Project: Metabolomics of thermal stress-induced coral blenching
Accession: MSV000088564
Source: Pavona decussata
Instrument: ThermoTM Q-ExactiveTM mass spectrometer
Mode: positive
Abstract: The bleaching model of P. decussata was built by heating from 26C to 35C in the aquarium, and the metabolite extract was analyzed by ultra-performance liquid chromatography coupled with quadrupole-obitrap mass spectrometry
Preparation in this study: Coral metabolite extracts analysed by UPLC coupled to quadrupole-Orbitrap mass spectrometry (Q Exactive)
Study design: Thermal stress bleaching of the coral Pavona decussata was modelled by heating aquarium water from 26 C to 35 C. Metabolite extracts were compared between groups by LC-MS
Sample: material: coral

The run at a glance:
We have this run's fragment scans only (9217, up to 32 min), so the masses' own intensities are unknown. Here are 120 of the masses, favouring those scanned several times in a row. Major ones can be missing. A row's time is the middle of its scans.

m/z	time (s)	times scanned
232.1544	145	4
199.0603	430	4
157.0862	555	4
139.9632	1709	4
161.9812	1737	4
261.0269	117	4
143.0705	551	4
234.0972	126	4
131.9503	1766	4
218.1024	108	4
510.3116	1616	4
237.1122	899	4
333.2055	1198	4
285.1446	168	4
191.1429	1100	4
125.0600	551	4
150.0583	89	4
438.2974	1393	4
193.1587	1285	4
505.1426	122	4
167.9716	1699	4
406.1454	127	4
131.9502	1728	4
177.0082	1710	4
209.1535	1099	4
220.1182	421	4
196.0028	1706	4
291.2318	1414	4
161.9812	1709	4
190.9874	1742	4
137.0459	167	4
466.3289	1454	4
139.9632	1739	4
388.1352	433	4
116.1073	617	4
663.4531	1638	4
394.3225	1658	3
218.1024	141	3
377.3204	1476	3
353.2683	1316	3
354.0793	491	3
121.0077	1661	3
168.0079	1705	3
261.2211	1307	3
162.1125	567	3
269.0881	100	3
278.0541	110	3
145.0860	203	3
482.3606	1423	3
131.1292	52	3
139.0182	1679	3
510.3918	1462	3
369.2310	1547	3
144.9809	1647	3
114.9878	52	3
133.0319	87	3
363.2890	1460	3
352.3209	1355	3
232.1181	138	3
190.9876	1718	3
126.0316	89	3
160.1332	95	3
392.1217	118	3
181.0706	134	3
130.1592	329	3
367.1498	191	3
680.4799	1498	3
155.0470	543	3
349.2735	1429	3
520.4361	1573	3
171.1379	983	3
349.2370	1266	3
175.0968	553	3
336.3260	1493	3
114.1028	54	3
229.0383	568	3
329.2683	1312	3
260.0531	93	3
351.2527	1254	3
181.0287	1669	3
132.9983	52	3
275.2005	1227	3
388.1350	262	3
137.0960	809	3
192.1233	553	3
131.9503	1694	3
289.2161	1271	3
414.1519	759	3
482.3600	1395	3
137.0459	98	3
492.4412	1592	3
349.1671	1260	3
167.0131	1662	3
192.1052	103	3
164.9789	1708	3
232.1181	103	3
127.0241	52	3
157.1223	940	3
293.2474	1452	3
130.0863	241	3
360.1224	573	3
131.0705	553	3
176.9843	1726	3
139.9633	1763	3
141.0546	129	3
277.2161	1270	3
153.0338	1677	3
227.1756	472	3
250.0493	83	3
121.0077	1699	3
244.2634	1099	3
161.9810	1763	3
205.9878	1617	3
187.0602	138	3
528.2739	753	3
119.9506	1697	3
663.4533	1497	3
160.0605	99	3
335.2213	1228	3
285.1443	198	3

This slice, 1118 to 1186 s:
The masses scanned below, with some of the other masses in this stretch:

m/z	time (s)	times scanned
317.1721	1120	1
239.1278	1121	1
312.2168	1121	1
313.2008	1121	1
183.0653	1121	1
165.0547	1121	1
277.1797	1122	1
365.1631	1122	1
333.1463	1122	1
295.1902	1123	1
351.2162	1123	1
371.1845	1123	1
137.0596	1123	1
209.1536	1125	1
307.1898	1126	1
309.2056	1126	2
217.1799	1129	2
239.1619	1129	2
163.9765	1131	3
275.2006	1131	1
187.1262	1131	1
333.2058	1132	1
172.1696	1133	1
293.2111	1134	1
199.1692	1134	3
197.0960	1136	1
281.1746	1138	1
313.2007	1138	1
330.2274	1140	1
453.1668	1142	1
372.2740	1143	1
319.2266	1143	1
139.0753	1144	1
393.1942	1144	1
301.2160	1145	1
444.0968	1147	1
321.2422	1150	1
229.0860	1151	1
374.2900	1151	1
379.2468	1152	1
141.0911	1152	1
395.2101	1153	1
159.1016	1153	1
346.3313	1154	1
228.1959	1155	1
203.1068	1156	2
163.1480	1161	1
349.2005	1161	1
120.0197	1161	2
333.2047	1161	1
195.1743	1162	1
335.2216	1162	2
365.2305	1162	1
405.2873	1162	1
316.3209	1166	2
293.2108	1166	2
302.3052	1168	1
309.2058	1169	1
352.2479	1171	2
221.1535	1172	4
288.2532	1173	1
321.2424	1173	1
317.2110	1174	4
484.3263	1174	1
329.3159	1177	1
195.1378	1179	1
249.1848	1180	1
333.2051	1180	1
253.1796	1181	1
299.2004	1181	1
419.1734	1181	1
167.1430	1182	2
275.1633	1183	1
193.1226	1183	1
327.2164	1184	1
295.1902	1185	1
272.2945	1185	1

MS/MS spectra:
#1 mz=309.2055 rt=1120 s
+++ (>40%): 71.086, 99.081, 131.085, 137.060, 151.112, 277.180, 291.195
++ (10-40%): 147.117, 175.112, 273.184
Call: Composition C18H29O4+; not identified further.
Assigned peaks:
  m/z 71.086 C5H11+
  m/z 99.081 C6H11O+
  m/z 131.085 C10H11+
  m/z 137.060 C8H9O2+
  m/z 147.117 C11H15+
  m/z 151.112 C10H15O+
  m/z 175.112 C12H15O+
  m/z 277.180 C17H25O3+ loss of CH4O
  m/z 291.195 C18H27O3+ loss of H2O

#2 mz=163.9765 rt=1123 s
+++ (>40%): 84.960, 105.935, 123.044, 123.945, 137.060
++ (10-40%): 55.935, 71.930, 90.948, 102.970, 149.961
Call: Likely inorganic or metal-containing ion.

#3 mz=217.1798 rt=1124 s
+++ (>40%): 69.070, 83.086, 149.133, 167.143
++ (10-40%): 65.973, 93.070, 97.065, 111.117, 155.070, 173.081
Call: Likely formula C12H24O3 ([M+H]+, ion C12H25O3+).
Assigned peaks:
  m/z 69.070 C5H9+
  m/z 83.086 C6H11+
  m/z 93.070 C7H9+
  m/z 97.065 C6H9O+
  m/z 111.117 C8H15+
  m/z 149.133 C11H17+
  m/z 167.143 C11H19O+

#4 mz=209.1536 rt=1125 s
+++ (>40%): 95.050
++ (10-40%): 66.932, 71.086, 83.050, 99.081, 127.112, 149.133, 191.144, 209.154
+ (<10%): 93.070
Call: Composition C13H21O2+; not identified further.
Assigned peaks:
  m/z 71.086 C5H11+
  m/z 83.050 C5H7O+
  m/z 93.070 C7H9+
  m/z 95.050 C6H7O+
  m/z 99.081 C6H11O+
  m/z 127.112 C8H15O+ loss of C5H6O
  m/z 149.133 C11H17+ loss of C2H4O2
  m/z 191.144 C13H19O+ loss of H2O
  m/z 209.154 C13H21O2+ precursor

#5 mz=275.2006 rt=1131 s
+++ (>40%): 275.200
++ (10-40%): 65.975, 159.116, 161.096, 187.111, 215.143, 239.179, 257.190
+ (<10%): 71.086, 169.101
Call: Composition C18H27O2+; not identified further.
Assigned peaks:
  m/z 71.086 C5H11+
  m/z 159.116 C12H15+
  m/z 161.096 C11H13O+
  m/z 215.143 C15H19O+ loss of C3H8O
  m/z 239.179 C18H23+ loss of 2 H2O
  m/z 257.190 C18H25O+ loss of H2O
  m/z 275.200 C18H27O2+ precursor

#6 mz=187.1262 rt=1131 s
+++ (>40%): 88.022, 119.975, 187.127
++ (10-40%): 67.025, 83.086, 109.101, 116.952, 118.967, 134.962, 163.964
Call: Ion formula probably C9H19N2S+.

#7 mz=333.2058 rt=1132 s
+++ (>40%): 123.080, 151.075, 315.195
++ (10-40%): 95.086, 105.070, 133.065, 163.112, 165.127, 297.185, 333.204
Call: Composition C20H29O4+; not identified further.
Assigned peaks:
  m/z 95.086 C7H11+
  m/z 105.070 C8H9+
  m/z 123.080 C8H11O+
  m/z 133.065 C9H9O+
  m/z 151.075 C9H11O2+
  m/z 163.112 C11H15O+
  m/z 165.127 C11H17O+
  m/z 297.185 C20H25O2+ loss of 2 H2O
  m/z 315.195 C20H27O3+ loss of H2O
  m/z 333.204 C20H29O4+ precursor

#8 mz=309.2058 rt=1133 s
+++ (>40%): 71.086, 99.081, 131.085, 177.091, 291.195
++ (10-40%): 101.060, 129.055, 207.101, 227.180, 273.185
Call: Composition C18H29O4+; not identified further.
Assigned peaks:
  m/z 71.086 C5H11+
  m/z 99.081 C6H11O+
  m/z 101.060 C5H9O2+
  m/z 129.055 C6H9O3+
  m/z 131.085 C10H11+
  m/z 177.091 C11H13O2+
  m/z 207.101 C12H15O3+
  m/z 227.180 C17H23+
  m/z 273.185 C18H25O2+ loss of 2 H2O
  m/z 291.195 C18H27O3+ loss of H2O

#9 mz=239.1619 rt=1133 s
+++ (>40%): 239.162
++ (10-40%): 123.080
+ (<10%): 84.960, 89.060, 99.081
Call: Comes out with scan 3, and together they fit one molecule, C12H24O3, as [M+H]+ there and [M+Na]+ here. The ion is then C12H24NaO3+.
Assigned peaks:
  m/z 99.081 C6H11O+
  m/z 123.080 C8H11O+
  m/z 239.162 C12H24NaO3+ precursor

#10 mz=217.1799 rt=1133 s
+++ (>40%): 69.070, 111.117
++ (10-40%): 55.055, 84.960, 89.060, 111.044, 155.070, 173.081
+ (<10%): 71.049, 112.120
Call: Likely formula C12H24O3 ([M+H]+, ion C12H25O3+).
Assigned peaks:
  m/z 55.055 C4H7+
  m/z 69.070 C5H9+
  m/z 71.049 C4H7O+
  m/z 111.117 C8H15+
Chance of each structure for C12H24O3 [M+H]+:
  CC(C)C(=O)OCC(C)(C)C(O)C(C)C (0.19)
  (1-hydroxy-2,2,4-trimethylpentan-3-yl) 2-methylpropanoate, CC(C)C(=O)OC(C(C)C)C(C)(C)CO (0.05)
  something else (0.76)

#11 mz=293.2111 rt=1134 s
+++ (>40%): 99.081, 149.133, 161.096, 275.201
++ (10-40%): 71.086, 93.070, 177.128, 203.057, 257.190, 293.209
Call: A weak lead: FA 18:4;O, C18H28O3, [M+H]+.
Assigned peaks:
  m/z 71.086 C5H11+
  m/z 93.070 C7H9+
  m/z 99.081 C6H11O+
  m/z 149.133 C11H17+
  m/z 161.096 C11H13O+
  m/z 177.128 C12H17O+
  m/z 257.190 C18H25O+ loss of 2 H2O
  m/z 275.201 C18H27O2+ loss of H2O
  m/z 293.209 C18H29O3+ precursor

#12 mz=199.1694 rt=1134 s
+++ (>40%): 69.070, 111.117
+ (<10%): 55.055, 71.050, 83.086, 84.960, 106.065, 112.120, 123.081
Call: Composition C12H23O2+; not identified further.
Assigned peaks:
  m/z 55.055 C4H7+
  m/z 69.070 C5H9+
  m/z 71.050 C4H7O+
  m/z 83.086 C6H11+
  m/z 111.117 C8H15+ loss of C4H8O2
Chance of each structure:
  CC(C)C(=O)OCC(C)(C)C(O)C(C)C as [M+H-H2O]+ (0.16)
  (1-hydroxy-2,2,4-trimethylpentan-3-yl) 2-methylpropanoate, CC(C)C(=O)OC(C(C)C)C(C)(C)CO as [M+H-H2O]+ (0.07)
  [(Z)-oct-5-enyl] 2-methylpropanoate, CCC=CCCCCOC(=O)C(C)C as [M+H]+ (0.04)
  something else (0.73)

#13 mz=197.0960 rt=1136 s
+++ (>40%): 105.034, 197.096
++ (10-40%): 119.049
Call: Likely formula C14H12O ([M+H]+, ion C14H13O+). Likely class: Benzene and substituted derivatives.
Assigned peaks:
  m/z 105.034 C7H5O+ loss of C7H8
  m/z 119.049 C8H7O+ loss of C6H6
  m/z 197.096 C14H13O+ precursor

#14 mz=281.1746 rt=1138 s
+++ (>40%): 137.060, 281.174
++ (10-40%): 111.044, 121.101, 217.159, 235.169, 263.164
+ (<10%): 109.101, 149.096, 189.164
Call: Composition C16H25O4+; not identified further.
Assigned peaks:
  m/z 109.101 C8H13+
  m/z 111.044 C6H7O2+
  m/z 121.101 C9H13+
  m/z 137.060 C8H9O2+
  m/z 149.096 C10H13O+
  m/z 189.164 C14H21+ loss of C2H4O4
  m/z 217.159 C15H21O+ loss of CH2O2 + H2O
  m/z 235.169 C15H23O2+ loss of CH2O2
  m/z 263.164 C16H23O3+ loss of H2O
  m/z 281.174 C16H25O4+ precursor

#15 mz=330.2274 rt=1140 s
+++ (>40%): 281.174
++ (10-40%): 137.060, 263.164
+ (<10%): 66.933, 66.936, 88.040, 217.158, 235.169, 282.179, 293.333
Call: Likely formula C17H28O5 ([M+NH4]+, ion C17H32NO5+).
Assigned peaks:
  m/z 137.060 C8H9O2+
  m/z 235.169 C15H23O2+
  m/z 263.164 C16H23O3+
  m/z 281.174 C16H25O4+
Chance of each structure for C17H28O5 [M+NH4]+:
  COC(C)(C)CCCC(C)CC=C(C(=O)O)C(C)=CC(=O)O (0.19)
  methyl 12-oxo-12-(2-oxooxolan-3-yl)dodecanoate, COC(=O)CCCCCCCCCCC(=O)C1CCOC1=O (0.05)
  methyl 12-oxo-12-(5-oxooxolan-2-yl)dodecanoate, COC(=O)CCCCCCCCCCC(=O)C1CCC(=O)O1 (0.04)
  something else (0.72)

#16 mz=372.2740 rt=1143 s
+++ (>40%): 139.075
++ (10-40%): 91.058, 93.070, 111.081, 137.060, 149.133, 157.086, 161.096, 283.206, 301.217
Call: Likely formula C20H34O5 ([M+NH4]+, ion C20H38NO5+). Likely class: Fatty Acyls.
Assigned peaks:
  m/z 93.070 C7H9+
  m/z 111.081 C7H11O+
  m/z 137.060 C8H9O2+
  m/z 139.075 C8H11O2+
  m/z 149.133 C11H17+
  m/z 157.086 C8H13O3+
  m/z 161.096 C11H13O+
  m/z 283.206 C20H27O+
  m/z 301.217 C20H29O2+

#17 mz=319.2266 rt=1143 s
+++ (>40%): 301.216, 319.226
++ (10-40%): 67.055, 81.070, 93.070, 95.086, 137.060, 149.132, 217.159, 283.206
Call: Composition C20H31O3+; not identified further.
Assigned peaks:
  m/z 67.055 C5H7+
  m/z 81.070 C6H9+
  m/z 93.070 C7H9+
  m/z 95.086 C7H11+
  m/z 137.060 C8H9O2+
  m/z 149.132 C11H17+
  m/z 217.159 C15H21O+
  m/z 283.206 C20H27O+ loss of 2 H2O
  m/z 301.216 C20H29O2+ loss of H2O
  m/z 319.226 C20H31O3+ precursor

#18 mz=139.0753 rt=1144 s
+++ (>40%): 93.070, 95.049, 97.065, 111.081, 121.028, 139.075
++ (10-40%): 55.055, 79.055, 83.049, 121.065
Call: Likely formula C8H10O2 ([M+H]+, ion C8H11O2+).
Assigned peaks:
  m/z 55.055 C4H7+ loss of C4H4O2
  m/z 79.055 C6H7+ loss of C2H4O2
  m/z 83.049 C5H7O+ loss of C3H4O
  m/z 93.070 C7H9+ loss of CH2O2
  m/z 95.049 C6H7O+ loss of C2H4O
  m/z 97.065 C6H9O+ loss of C2H2O
  m/z 111.081 C7H11O+ loss of CO
  m/z 121.065 C8H9O+ loss of H2O
  m/z 139.075 C8H11O2+ precursor

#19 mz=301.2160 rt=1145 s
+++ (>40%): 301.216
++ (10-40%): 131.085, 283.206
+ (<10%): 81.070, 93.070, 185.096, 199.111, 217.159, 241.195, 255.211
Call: Composition C20H29O2+; not identified further.
Assigned peaks:
  m/z 81.070 C6H9+
  m/z 93.070 C7H9+
  m/z 131.085 C10H11+
  m/z 185.096 C13H13O+
  m/z 199.111 C14H15O+
  m/z 217.159 C15H21O+ loss of C5H8O
  m/z 241.195 C18H25+ loss of C2H4O2
  m/z 255.211 C19H27+ loss of CH2O2
  m/z 283.206 C20H27O+ loss of H2O
  m/z 301.216 C20H29O2+ precursor

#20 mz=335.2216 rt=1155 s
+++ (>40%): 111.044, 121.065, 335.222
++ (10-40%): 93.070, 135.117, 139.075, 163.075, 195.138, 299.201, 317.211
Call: Composition C20H31O4+; not identified further.
Assigned peaks:
  m/z 93.070 C7H9+
  m/z 111.044 C6H7O2+
  m/z 121.065 C8H9O+
  m/z 135.117 C10H15+
  m/z 139.075 C8H11O2+
  m/z 163.075 C10H11O2+
  m/z 195.138 C12H19O2+
  m/z 299.201 C20H27O2+ loss of 2 H2O
  m/z 317.211 C20H29O3+ loss of H2O
  m/z 335.222 C20H31O4+ precursor

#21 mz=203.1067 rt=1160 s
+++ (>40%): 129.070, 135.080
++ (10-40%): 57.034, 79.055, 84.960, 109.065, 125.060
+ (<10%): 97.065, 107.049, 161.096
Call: Composition C13H15O2+; not identified further.
Assigned peaks:
  m/z 57.034 C3H5O+
  m/z 79.055 C6H7+
  m/z 97.065 C6H9O+
  m/z 107.049 C7H7O+ loss of C6H8O
  m/z 109.065 C7H9O+ loss of C6H6O
  m/z 125.060 C7H9O2+ loss of C6H6
  m/z 129.070 C10H9+ loss of C3H6O2
  m/z 135.080 C9H11O+ loss of C4H4O
  m/z 161.096 C11H13O+ loss of C2H2O

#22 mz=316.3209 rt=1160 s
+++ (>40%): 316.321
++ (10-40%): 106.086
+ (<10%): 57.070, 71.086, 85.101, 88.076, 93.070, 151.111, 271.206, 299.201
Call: Composition C19H42NO2+; not identified further.
Assigned peaks:
  m/z 57.070 C4H9+
  m/z 71.086 C5H11+
  m/z 85.101 C6H13+
  m/z 93.070 C7H9+
  m/z 316.321 C19H42NO2+ precursor

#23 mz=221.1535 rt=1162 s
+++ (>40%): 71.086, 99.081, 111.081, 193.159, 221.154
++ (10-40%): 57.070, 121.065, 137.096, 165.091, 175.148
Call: Composition C14H21O2+; not identified further.
Assigned peaks:
  m/z 57.070 C4H9+
  m/z 71.086 C5H11+
  m/z 99.081 C6H11O+
  m/z 111.081 C7H11O+
  m/z 121.065 C8H9O+
  m/z 137.096 C9H13O+ loss of C5H8O
  m/z 165.091 C10H13O2+ loss of C4H8
  m/z 175.148 C13H19+ loss of CH2O2
  m/z 193.159 C13H21O+ loss of CO
  m/z 221.154 C14H21O2+ precursor

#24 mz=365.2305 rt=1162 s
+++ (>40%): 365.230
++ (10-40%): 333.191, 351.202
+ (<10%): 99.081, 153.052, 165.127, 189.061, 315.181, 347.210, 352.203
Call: Small ions: 99.081 C6H11O+.

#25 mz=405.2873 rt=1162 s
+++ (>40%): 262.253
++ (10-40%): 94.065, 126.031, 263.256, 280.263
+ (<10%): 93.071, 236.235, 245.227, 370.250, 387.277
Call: Ion formula probably C20H42N2O4P+.
Assigned peaks:
  m/z 93.071 C7H9+
  m/z 94.065 C6H8N+
  m/z 126.031 C2H9NO3P+
  m/z 245.227 C18H29+
  m/z 262.253 C18H32N+
  m/z 280.263 C18H34NO+
  m/z 387.277 C20H40N2O3P+ loss of H2O
Chance of each structure for C20H41N2O4P [M+H]+:
  CCCCCCCCCC=CCCC=CC(O)C(N)COP(=O)(O)CCN (in silico) (0.13)
  something else (0.87)

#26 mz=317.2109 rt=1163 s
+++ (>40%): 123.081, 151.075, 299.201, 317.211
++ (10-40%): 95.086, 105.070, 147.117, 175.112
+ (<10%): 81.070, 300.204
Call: Composition C20H29O3+; not identified further.
Assigned peaks:
  m/z 81.070 C6H9+
  m/z 95.086 C7H11+
  m/z 105.070 C8H9+
  m/z 123.081 C8H11O+
  m/z 147.117 C11H15+
  m/z 151.075 C9H11O2+
  m/z 175.112 C12H15O+
  m/z 299.201 C20H27O2+ loss of H2O
  m/z 317.211 C20H29O3+ precursor

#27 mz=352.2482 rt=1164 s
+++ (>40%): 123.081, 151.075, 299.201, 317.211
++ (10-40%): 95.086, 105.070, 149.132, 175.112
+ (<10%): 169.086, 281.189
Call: Likely formula C20H30O4 ([M+NH4]+, ion C20H34NO4+).
Assigned peaks:
  m/z 95.086 C7H11+
  m/z 105.070 C8H9+
  m/z 123.081 C8H11O+
  m/z 149.132 C11H17+
  m/z 151.075 C9H11O2+
  m/z 169.086 C9H13O3+
  m/z 175.112 C12H15O+
  m/z 299.201 C20H27O2+ loss of 2 H2O + NH3
  m/z 317.211 C20H29O3+ loss of H2O + NH3

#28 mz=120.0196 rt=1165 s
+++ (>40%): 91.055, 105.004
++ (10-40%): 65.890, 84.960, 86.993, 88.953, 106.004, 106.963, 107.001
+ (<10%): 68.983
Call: Unknown.

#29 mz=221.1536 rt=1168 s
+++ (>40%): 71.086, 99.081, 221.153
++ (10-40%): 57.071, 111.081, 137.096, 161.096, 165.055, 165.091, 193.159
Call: Composition C14H21O2+; not identified further.
Assigned peaks:
  m/z 57.071 C4H9+
  m/z 71.086 C5H11+
  m/z 99.081 C6H11O+
  m/z 111.081 C7H11O+
  m/z 137.096 C9H13O+ loss of C5H8O
  m/z 161.096 C11H13O+ loss of C3H8O
  m/z 165.091 C10H13O2+ loss of C4H8
  m/z 193.159 C13H21O+ loss of CO
  m/z 221.153 C14H21O2+ precursor

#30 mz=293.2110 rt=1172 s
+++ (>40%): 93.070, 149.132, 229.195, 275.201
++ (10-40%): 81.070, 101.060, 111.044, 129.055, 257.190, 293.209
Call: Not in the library, but it fragments like FA 20:4;O offset by -28.0313 = -C2H4. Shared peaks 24, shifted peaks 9. Ion C18H29O3+, neutral C18H28O3. The formula is firmer than the structure.
Assigned peaks:
  m/z 81.070 C6H9+
  m/z 93.070 C7H9+
  m/z 101.060 C5H9O2+
  m/z 111.044 C6H7O2+
  m/z 129.055 C6H9O3+
  m/z 149.132 C11H17+
  m/z 229.195 C17H25+ loss of CH2O2 + H2O
  m/z 257.190 C18H25O+ loss of 2 H2O
  m/z 275.201 C18H27O2+ loss of H2O
  m/z 293.209 C18H29O3+ precursor

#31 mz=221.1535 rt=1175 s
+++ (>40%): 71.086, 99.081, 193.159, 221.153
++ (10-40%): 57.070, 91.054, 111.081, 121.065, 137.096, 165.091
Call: Composition C14H21O2+; not identified further.
Assigned peaks:
  m/z 57.070 C4H9+
  m/z 71.086 C5H11+
  m/z 91.054 C7H7+
  m/z 99.081 C6H11O+
  m/z 111.081 C7H11O+
  m/z 121.065 C8H9O+
  m/z 137.096 C9H13O+ loss of C5H8O
  m/z 165.091 C10H13O2+ loss of C4H8
  m/z 193.159 C13H21O+ loss of CO
  m/z 221.153 C14H21O2+ precursor

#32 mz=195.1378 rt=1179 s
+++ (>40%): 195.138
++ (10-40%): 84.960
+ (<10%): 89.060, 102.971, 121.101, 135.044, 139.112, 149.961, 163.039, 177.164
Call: Ion formula probably C12H19O2+.

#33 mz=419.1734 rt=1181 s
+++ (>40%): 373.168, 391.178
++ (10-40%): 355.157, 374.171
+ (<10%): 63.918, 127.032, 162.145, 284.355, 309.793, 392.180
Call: Mass differences fit CO to 391.178, CH2O2 to 373.168.

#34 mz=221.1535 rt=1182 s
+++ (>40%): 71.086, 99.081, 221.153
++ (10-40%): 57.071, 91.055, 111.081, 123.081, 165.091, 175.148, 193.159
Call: Composition C14H21O2+; not identified further.
Assigned peaks:
  m/z 57.071 C4H9+
  m/z 71.086 C5H11+
  m/z 91.055 C7H7+
  m/z 99.081 C6H11O+
  m/z 111.081 C7H11O+
  m/z 123.081 C8H11O+ loss of C6H10O
  m/z 165.091 C10H13O2+ loss of C4H8
  m/z 175.148 C13H19+ loss of CH2O2
  m/z 193.159 C13H21O+ loss of CO
  m/z 221.153 C14H21O2+ precursor

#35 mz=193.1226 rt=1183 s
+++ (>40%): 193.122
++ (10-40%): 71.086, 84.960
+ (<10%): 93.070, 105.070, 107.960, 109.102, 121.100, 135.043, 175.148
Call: Likely formula C12H16O2 ([M+H]+, ion C12H17O2+).

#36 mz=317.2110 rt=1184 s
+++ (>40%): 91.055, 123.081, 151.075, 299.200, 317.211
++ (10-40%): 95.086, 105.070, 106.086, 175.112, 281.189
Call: This mass peaks at the same time as that of scan 27, and the two masses fit one molecule, C20H30O4, as [M+NH4]+ there and [M+H-H2O]+ here. That would make the ion C20H29O3+.
Assigned peaks:
  m/z 91.055 C7H7+
  m/z 95.086 C7H11+
  m/z 105.070 C8H9+
  m/z 123.081 C8H11O+
  m/z 151.075 C9H11O2+
  m/z 175.112 C12H15O+
  m/z 299.200 C20H27O2+ loss of H2O
  m/z 317.211 C20H29O3+ precursor

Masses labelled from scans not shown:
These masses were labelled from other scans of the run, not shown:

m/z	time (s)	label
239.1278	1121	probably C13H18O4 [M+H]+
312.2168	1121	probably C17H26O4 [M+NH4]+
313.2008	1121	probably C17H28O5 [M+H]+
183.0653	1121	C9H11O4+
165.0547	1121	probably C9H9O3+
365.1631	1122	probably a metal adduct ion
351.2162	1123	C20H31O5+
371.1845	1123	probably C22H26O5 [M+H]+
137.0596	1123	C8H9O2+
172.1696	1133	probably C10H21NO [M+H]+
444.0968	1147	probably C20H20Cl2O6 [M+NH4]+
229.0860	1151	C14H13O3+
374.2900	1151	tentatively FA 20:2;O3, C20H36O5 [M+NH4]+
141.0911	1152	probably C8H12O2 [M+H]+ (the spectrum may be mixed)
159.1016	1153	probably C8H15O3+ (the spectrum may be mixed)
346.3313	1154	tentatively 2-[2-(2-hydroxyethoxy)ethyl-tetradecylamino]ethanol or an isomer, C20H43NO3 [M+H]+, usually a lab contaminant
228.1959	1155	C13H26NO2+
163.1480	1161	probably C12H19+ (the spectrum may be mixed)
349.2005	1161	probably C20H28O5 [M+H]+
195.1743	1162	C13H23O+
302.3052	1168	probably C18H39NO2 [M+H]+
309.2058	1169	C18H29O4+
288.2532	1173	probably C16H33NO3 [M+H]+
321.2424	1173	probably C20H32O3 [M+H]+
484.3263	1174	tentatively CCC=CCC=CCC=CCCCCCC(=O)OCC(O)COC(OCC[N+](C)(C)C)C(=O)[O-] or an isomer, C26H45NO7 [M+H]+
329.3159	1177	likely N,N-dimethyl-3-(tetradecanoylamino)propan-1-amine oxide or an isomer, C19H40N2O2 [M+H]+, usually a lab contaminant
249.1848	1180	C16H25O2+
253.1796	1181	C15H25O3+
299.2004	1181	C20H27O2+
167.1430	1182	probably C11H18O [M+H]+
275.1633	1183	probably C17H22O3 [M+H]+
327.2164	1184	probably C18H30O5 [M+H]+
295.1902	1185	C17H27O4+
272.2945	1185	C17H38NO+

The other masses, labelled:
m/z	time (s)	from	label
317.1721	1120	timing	probably [M+Na]+ of the molecule that gives 312.2168 (C17H26O4)
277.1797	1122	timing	probably [M+H-H2O]+ of the molecule that gives 312.2168 (C17H26O4)
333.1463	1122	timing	probably [M+K]+ of the molecule that gives 312.2168 (C17H26O4)
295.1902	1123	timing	probably [M+H]+ of the molecule that gives 312.2168 (C17H26O4)
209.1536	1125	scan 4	C13H21O2+
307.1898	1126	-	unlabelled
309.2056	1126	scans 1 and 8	C18H29O4+
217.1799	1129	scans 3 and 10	probably C12H24O3 [M+H]+
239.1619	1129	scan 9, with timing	probably [M+Na]+ of the molecule that gives 217.1799 (C12H24O3)
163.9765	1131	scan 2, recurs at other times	probably an inorganic or metal-containing ion (perhaps background, or a peak's tail)
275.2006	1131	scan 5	C18H27O2+
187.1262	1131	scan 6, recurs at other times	tentatively C9H19N2S+ (perhaps background, or a peak's tail)
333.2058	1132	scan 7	C20H29O4+
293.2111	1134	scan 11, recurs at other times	tentatively FA 18:4;O, C18H28O3 [M+H]+ (perhaps background, or a peak's tail)
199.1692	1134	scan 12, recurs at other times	C12H23O2+ (perhaps background, or a peak's tail)
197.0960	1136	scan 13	probably C14H12O [M+H]+
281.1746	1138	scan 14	C16H25O4+
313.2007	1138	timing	probably [M+H]+ of the molecule that gives 330.2274 (C17H28O5)
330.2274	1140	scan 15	probably C17H28O5 [M+NH4]+
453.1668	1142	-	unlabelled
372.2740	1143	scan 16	probably C20H34O5 [M+NH4]+
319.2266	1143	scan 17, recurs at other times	C20H31O3+ (perhaps background, or a peak's tail)
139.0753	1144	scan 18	probably C8H10O2 [M+H]+
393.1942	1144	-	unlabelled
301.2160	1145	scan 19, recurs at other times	C20H29O2+ (perhaps background, or a peak's tail)
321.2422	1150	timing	probably [M+H-2H2O]+ of the molecule that gives 374.2900 (tentatively FA 20:2;O3)
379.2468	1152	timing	probably [M+Na]+ of the molecule that gives 374.2900 (tentatively FA 20:2;O3)
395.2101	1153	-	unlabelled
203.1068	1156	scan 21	C13H15O2+
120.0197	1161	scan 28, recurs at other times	unlabelled (perhaps background, or a peak's tail)
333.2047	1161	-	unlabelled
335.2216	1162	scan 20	C20H31O4+
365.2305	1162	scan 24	unlabelled
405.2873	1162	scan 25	tentatively C20H42N2O4P+
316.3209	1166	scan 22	C19H42NO2+
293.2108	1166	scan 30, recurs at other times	C18H29O3+ (perhaps background, or a peak's tail)
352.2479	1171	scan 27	probably C20H30O4 [M+NH4]+
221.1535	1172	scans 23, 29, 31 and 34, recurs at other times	C14H21O2+ (perhaps background, or a peak's tail)
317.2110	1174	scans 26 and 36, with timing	probably [M+H-H2O]+ of the molecule that gives 352.2479 (C20H30O4)
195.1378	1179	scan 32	tentatively C12H19O2+
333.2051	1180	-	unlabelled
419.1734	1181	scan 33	unlabelled
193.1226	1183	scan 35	probably C12H16O2 [M+H]+

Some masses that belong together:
- At 1121 s, 5 masses probably come from one molecule, C17H26O4: 312.2168 [M+NH4]+, 295.1902 [M+H]+, 317.1721 [M+Na]+, 333.1463 [M+K]+ and 277.1797 [M+H-H2O]+.
- At 1129 s, 2 masses probably come from one molecule, C12H24O3: 217.1799 [M+H]+ and 239.1619 [M+Na]+.
- At 1140 s, 2 masses probably come from one molecule, C17H28O5: 330.2274 [M+NH4]+ and 313.2007 [M+H]+.
- At 1151 s, 3 masses probably come from one molecule, tentatively FA 20:2;O3 (C20H36O5): 374.2900 [M+NH4]+, 379.2468 [M+Na]+ and 321.2422 [M+H-2H2O]+.
- At 1171 s, 2 masses probably come from one molecule, C20H30O4: 352.2479 [M+NH4]+ and 317.2110 [M+H-H2O]+.